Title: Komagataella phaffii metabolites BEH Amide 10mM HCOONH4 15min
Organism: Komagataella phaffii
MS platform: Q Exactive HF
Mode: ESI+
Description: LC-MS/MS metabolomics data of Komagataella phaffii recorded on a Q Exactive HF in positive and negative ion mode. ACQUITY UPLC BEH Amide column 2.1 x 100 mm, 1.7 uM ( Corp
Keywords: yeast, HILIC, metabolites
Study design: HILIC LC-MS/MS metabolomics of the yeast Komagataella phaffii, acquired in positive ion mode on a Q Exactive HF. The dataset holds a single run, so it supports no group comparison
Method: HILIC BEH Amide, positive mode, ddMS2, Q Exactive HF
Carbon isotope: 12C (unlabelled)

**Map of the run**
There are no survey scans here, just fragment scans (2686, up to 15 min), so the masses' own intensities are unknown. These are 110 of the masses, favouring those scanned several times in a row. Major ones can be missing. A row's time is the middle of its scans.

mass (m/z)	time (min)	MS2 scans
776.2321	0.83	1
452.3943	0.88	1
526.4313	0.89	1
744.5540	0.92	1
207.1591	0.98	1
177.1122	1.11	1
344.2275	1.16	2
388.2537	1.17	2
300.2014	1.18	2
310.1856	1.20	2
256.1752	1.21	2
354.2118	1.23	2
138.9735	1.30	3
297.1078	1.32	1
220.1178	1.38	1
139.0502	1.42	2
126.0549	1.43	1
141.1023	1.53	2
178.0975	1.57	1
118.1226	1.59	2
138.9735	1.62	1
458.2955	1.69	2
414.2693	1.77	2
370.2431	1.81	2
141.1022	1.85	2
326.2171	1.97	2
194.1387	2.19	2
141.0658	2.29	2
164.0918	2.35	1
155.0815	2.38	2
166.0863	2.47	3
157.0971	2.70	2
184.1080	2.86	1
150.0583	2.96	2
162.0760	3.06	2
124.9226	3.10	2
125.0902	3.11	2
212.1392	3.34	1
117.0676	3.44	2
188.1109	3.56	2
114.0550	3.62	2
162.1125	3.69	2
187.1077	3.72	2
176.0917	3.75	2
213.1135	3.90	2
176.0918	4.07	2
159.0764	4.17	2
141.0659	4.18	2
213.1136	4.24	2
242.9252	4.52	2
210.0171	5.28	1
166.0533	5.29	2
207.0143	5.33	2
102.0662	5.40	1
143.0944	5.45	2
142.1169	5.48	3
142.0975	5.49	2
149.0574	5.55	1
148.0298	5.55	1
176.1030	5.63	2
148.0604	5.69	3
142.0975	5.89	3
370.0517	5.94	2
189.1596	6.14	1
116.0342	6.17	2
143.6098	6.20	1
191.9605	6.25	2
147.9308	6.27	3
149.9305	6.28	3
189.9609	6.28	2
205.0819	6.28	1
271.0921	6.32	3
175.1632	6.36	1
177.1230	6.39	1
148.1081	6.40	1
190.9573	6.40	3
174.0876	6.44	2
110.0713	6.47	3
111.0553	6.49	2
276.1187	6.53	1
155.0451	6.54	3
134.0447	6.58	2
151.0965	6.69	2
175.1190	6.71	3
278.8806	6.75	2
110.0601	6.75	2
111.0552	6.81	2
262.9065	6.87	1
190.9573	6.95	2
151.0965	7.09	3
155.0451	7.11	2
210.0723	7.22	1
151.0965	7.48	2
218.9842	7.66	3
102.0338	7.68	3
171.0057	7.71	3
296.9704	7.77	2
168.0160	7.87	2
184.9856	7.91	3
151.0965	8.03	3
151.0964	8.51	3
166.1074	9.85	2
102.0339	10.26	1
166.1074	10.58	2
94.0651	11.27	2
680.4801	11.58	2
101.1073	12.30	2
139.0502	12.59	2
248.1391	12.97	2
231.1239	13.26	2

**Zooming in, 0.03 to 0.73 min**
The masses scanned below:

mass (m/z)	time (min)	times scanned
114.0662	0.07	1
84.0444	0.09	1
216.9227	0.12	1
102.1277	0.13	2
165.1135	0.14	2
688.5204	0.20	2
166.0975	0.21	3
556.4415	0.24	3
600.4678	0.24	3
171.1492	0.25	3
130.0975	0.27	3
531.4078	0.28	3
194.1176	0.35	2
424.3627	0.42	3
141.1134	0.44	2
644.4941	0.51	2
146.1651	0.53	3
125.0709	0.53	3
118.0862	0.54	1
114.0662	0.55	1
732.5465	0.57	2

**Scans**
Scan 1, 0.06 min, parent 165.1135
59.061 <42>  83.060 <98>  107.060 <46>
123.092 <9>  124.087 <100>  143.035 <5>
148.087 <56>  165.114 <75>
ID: Composition C8H13N4+; not identified further. Confidence 1.00.

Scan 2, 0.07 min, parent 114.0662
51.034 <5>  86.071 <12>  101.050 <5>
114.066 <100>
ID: Likely formula C4H7N3O ([M+H]+, ion C4H8N3O+). Confidence 0.98.
Structure candidates for C4H7N3O [M+H]+, most likely first: 0.30 Creatinine, CN1CC(=O)NC1=N; 0.70 not listed

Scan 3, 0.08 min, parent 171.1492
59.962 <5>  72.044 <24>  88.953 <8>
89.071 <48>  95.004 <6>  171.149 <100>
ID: Likely formula C9H18N2O ([M+H]+, ion C9H19N2O+). Confidence 0.93.
Structure candidates for C9H18N2O [M+H]+, most likely first: 0.14 3-Cyclohexyl-1,1-dimethylurea, CN(C)C(=O)NC1CCCCC1; 0.86 not listed

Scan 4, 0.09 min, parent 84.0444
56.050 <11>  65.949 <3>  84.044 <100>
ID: Composition C4H6NO+; not identified further. Possibly formed in the source. Confidence 0.93.

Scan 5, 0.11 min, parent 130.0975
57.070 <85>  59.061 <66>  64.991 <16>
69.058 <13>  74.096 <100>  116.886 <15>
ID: Composition C5H12N3O+; not identified further. Confidence 0.99.

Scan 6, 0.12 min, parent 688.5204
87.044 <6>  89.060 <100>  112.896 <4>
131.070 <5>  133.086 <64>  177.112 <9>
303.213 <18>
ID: Likely formula C34H70O12 ([M+NH4]+, ion C34H74NO12+). Confidence 0.85. Likely class: Organooxygen compounds.
Structure candidates for C34H70O12 [M+NH4]+, most likely first: 0.19 CCCCCCCCCCCCOCCOCCOCCOCCOCCOCCOCCOCCOCCOCCOCCO; 0.04 CCCCCCCCCCC(C)OCCOCCOCCOCCOCCOCCOCCOCCOCCOCCOCCO (in silico); 0.77 not listed

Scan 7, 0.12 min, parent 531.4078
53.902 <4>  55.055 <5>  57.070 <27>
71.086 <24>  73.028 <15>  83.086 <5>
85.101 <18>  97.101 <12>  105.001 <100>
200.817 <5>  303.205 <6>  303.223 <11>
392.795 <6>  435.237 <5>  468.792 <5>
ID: [M+H]+ of C30H58O5S; probably CCCCCCCCCCCCOC(=O)CCSCCC(=O)OCCCCCCC(O)CCCCC or a near isomer. Confidence 0.83.

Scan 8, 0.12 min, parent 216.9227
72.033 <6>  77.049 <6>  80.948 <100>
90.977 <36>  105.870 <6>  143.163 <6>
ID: Likely inorganic or metal-containing ion. Confidence 0.65.

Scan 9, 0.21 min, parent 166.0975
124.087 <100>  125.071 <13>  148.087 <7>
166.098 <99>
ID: Composition C8H12N3O+; not identified further. Confidence 1.00.

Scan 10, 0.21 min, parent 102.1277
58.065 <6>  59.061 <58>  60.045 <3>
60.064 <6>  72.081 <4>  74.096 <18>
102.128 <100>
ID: Neutral losses: C2H4 to 74.096. Composition C6H16N+; not identified further.

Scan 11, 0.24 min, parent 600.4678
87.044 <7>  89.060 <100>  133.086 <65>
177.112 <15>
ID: Polidocanol, CCCCCCCCCCCCOCCOCCOCCOCCOCCOCCOCCOCCOCCO or a close isomer (C30H62O10, [M+NH4]+). Confidence 0.92.
Structure candidates for C30H62O10 [M+NH4]+, most likely first: 0.42 Polidocanol, CCCCCCCCCCCCOCCOCCOCCOCCOCCOCCOCCOCCOCCO; 0.58 not listed

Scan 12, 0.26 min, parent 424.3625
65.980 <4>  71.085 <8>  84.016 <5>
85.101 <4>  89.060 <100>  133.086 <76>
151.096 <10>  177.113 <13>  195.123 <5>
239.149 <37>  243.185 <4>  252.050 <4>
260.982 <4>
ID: [M+NH4]+ of C22H46O6; probably Laureth-5, CCCCCCCCCCCCOCCOCCOCCOCCOCCO or a near isomer. Confidence 0.76.
Structure candidates for C22H46O6 [M+NH4]+, most likely first: 0.24 Laureth-5, CCCCCCCCCCCCOCCOCCOCCOCCOCCO; 0.17 CCCCCCCCCCC(C)OCCOCCOCCOCCOCCO; 0.09 CCCCCCCCCC(CC)OCCOCCOCCOCCOCCO; 0.04 CCCCCCCC(CCCC)OCCOCCOCCOCCOCCO; 0.46 not listed

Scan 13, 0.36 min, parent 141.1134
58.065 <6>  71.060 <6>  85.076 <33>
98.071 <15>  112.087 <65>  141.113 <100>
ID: [M+H]+, C6H12N4, C1N2CN3CN1CN(C2)C3, Methenamine [level 2] Isomers are not excluded.

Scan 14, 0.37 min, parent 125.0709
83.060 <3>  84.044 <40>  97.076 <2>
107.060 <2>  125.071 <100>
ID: Composition C6H9N2O+; not identified further. Confidence 1.00.

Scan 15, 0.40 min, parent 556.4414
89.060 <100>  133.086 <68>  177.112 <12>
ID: [M+NH4]+ of C28H58O9; a weak lead is Octaethylene glycol monododecyl ether, CCCCCCCCCCCCOCCOCCOCCOCCOCCOCCOCCOCCO or something close to it. Confidence 0.53.
Structure candidates for C28H58O9 [M+NH4]+, most likely first: 0.41 Octaethylene glycol monododecyl ether, CCCCCCCCCCCCOCCOCCOCCOCCOCCOCCOCCOCCO; 0.59 not listed

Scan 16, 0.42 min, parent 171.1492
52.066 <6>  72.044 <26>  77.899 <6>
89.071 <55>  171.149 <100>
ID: Likely formula C9H18N2O ([M+H]+, ion C9H19N2O+). Confidence 0.95.
Structure candidates for C9H18N2O [M+H]+, most likely first: 0.40 3-Cyclohexyl-1,1-dimethylurea, CN(C)C(=O)NC1CCCCC1; 0.60 not listed

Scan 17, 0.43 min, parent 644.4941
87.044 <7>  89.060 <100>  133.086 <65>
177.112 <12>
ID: Likely formula C32H66O11 ([M+NH4]+, ion C32H70NO11+). Confidence 0.87.
Structure candidates for C32H66O11 [M+NH4]+, most likely first: 0.20 CCCCCCCCCCCCOCCOCCOCCOCCOCCOCCOCCOCCOCCOCCO; 0.06 CC(C)CC(C)CC(CC(C)C)OCCOCCOCCOCCOCCOCCOCCOCCOCCOCCO; 0.04 CCCCCCCCCCC(C)OCCOCCOCCOCCOCCOCCOCCOCCOCCOCCO (in silico); 0.70 not listed

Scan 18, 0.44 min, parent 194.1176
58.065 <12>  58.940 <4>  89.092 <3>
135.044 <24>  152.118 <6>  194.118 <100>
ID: Likely formula C11H15NO2 ([M+H]+, ion C11H16NO2+). Confidence 0.94.
Structure candidates for C11H15NO2 [M+H]+, most likely first: 0.22 1,3-Benzodioxolylbutanamine, CCC(N)Cc1ccc2c(c1)OCO2; 0.78 not listed

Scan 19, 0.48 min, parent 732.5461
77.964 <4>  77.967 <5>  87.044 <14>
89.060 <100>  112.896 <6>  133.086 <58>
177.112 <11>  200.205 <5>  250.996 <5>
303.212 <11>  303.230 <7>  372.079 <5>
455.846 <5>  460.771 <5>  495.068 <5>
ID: [M+NH4]+ of C36H74O13; a weak lead is CCCCCCCCCCCCOCCOCCOCCOCCOCCOCCOCCOCCOCCOCCOCCOCCO or something close to it. Confidence 0.52.
Structure candidates for C36H74O13 [M+NH4]+, most likely first: 0.34 CCCCCCCCCCCCOCCOCCOCCOCCOCCOCCOCCOCCOCCOCCOCCOCCO; 0.03 CCCCCCCCCCCCC(O)COCCOCCOCCOCCOCCOCCOCCOCCOCCOCCOCCO; 0.63 not listed

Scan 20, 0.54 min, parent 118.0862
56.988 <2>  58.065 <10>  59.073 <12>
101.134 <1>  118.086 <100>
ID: Composition C5H12NO2+; not identified further. Confidence 1.00.

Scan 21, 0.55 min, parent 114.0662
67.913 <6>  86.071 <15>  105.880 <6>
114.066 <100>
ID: Likely formula C4H7N3O ([M+H]+, ion C4H8N3O+). Confidence 0.98.
Structure candidates for C4H7N3O [M+H]+, most likely first: 0.30 Creatinine, CN1CC(=O)NC1=N; 0.70 not listed

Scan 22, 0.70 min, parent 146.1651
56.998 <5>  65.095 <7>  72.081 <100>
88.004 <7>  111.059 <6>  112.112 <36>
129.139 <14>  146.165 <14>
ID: Neutral losses: NH3 to 129.139. [M+H]+ of C7H19N3; probably spermidine, NCCCCNCCCN or a near isomer. Confidence 0.89.
Structure candidates for C7H19N3 [M+H]+, most likely first: 0.44 spermidine, NCCCCNCCCN; 0.56 not listed

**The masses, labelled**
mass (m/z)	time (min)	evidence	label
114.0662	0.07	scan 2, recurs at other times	probably C4H7N3O [M+H]+ (perhaps background, or a peak's tail)
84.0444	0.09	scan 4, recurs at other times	probably C4H6NO+ (perhaps background, or a peak's tail)
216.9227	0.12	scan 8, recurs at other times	probably an inorganic or metal-containing ion (perhaps background, or a peak's tail)
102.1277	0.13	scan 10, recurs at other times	probably C6H16N+ (perhaps background, or a peak's tail)
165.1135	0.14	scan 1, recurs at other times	C8H13N4+ (perhaps background, or a peak's tail)
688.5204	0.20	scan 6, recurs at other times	probably C34H70O12 [M+NH4]+ (perhaps background, or a peak's tail)
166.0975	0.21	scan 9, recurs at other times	C8H12N3O+ (perhaps background, or a peak's tail)
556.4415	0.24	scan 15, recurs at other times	tentatively Octaethylene glycol monododecyl ether or an isomer, C28H58O9 [M+NH4]+, usually a lab contaminant (perhaps background, or a peak's tail)
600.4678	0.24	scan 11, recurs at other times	Polidocanol or an isomer, C30H62O10 [M+NH4]+, usually a lab contaminant (perhaps background, or a peak's tail)
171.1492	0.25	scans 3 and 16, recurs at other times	probably C9H18N2O [M+H]+ (perhaps background, or a peak's tail)
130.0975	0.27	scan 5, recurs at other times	C5H12N3O+ (perhaps background, or a peak's tail)
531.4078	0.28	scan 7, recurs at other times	likely CCCCCCCCCCCCOC(=O)CCSCCC(=O)OCCCCCCC(O)CCCCC or an isomer, C30H58O5S [M+H]+, usually a lab contaminant (perhaps background, or a peak's tail)
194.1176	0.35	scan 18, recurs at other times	probably C11H15NO2 [M+H]+ (perhaps background, or a peak's tail)
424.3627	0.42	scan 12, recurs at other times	likely Laureth-5 or an isomer, C22H46O6 [M+NH4]+, usually a lab contaminant (perhaps background, or a peak's tail)
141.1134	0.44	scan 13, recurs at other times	putatively Methenamine, C6H12N4 [M+H]+, usually a lab contaminant (perhaps background, or a peak's tail)
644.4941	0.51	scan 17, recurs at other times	probably C32H66O11 [M+NH4]+ (perhaps background, or a peak's tail)
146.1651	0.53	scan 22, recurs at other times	likely spermidine or an isomer, C7H19N3 [M+H]+ (perhaps background, or a peak's tail)
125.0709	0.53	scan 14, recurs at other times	C6H9N2O+ (perhaps background, or a peak's tail)
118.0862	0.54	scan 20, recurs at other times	C5H12NO2+ (perhaps background, or a peak's tail)
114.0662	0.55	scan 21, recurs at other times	probably C4H7N3O [M+H]+ (perhaps background, or a peak's tail)
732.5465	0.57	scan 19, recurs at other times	tentatively CCCCCCCCCCCCOCCOCCOCCOCCOCCOCCOCCOCCOCCOCCOCCOCCO or an isomer, C36H74O13 [M+NH4]+, usually a lab contaminant (perhaps background, or a peak's tail)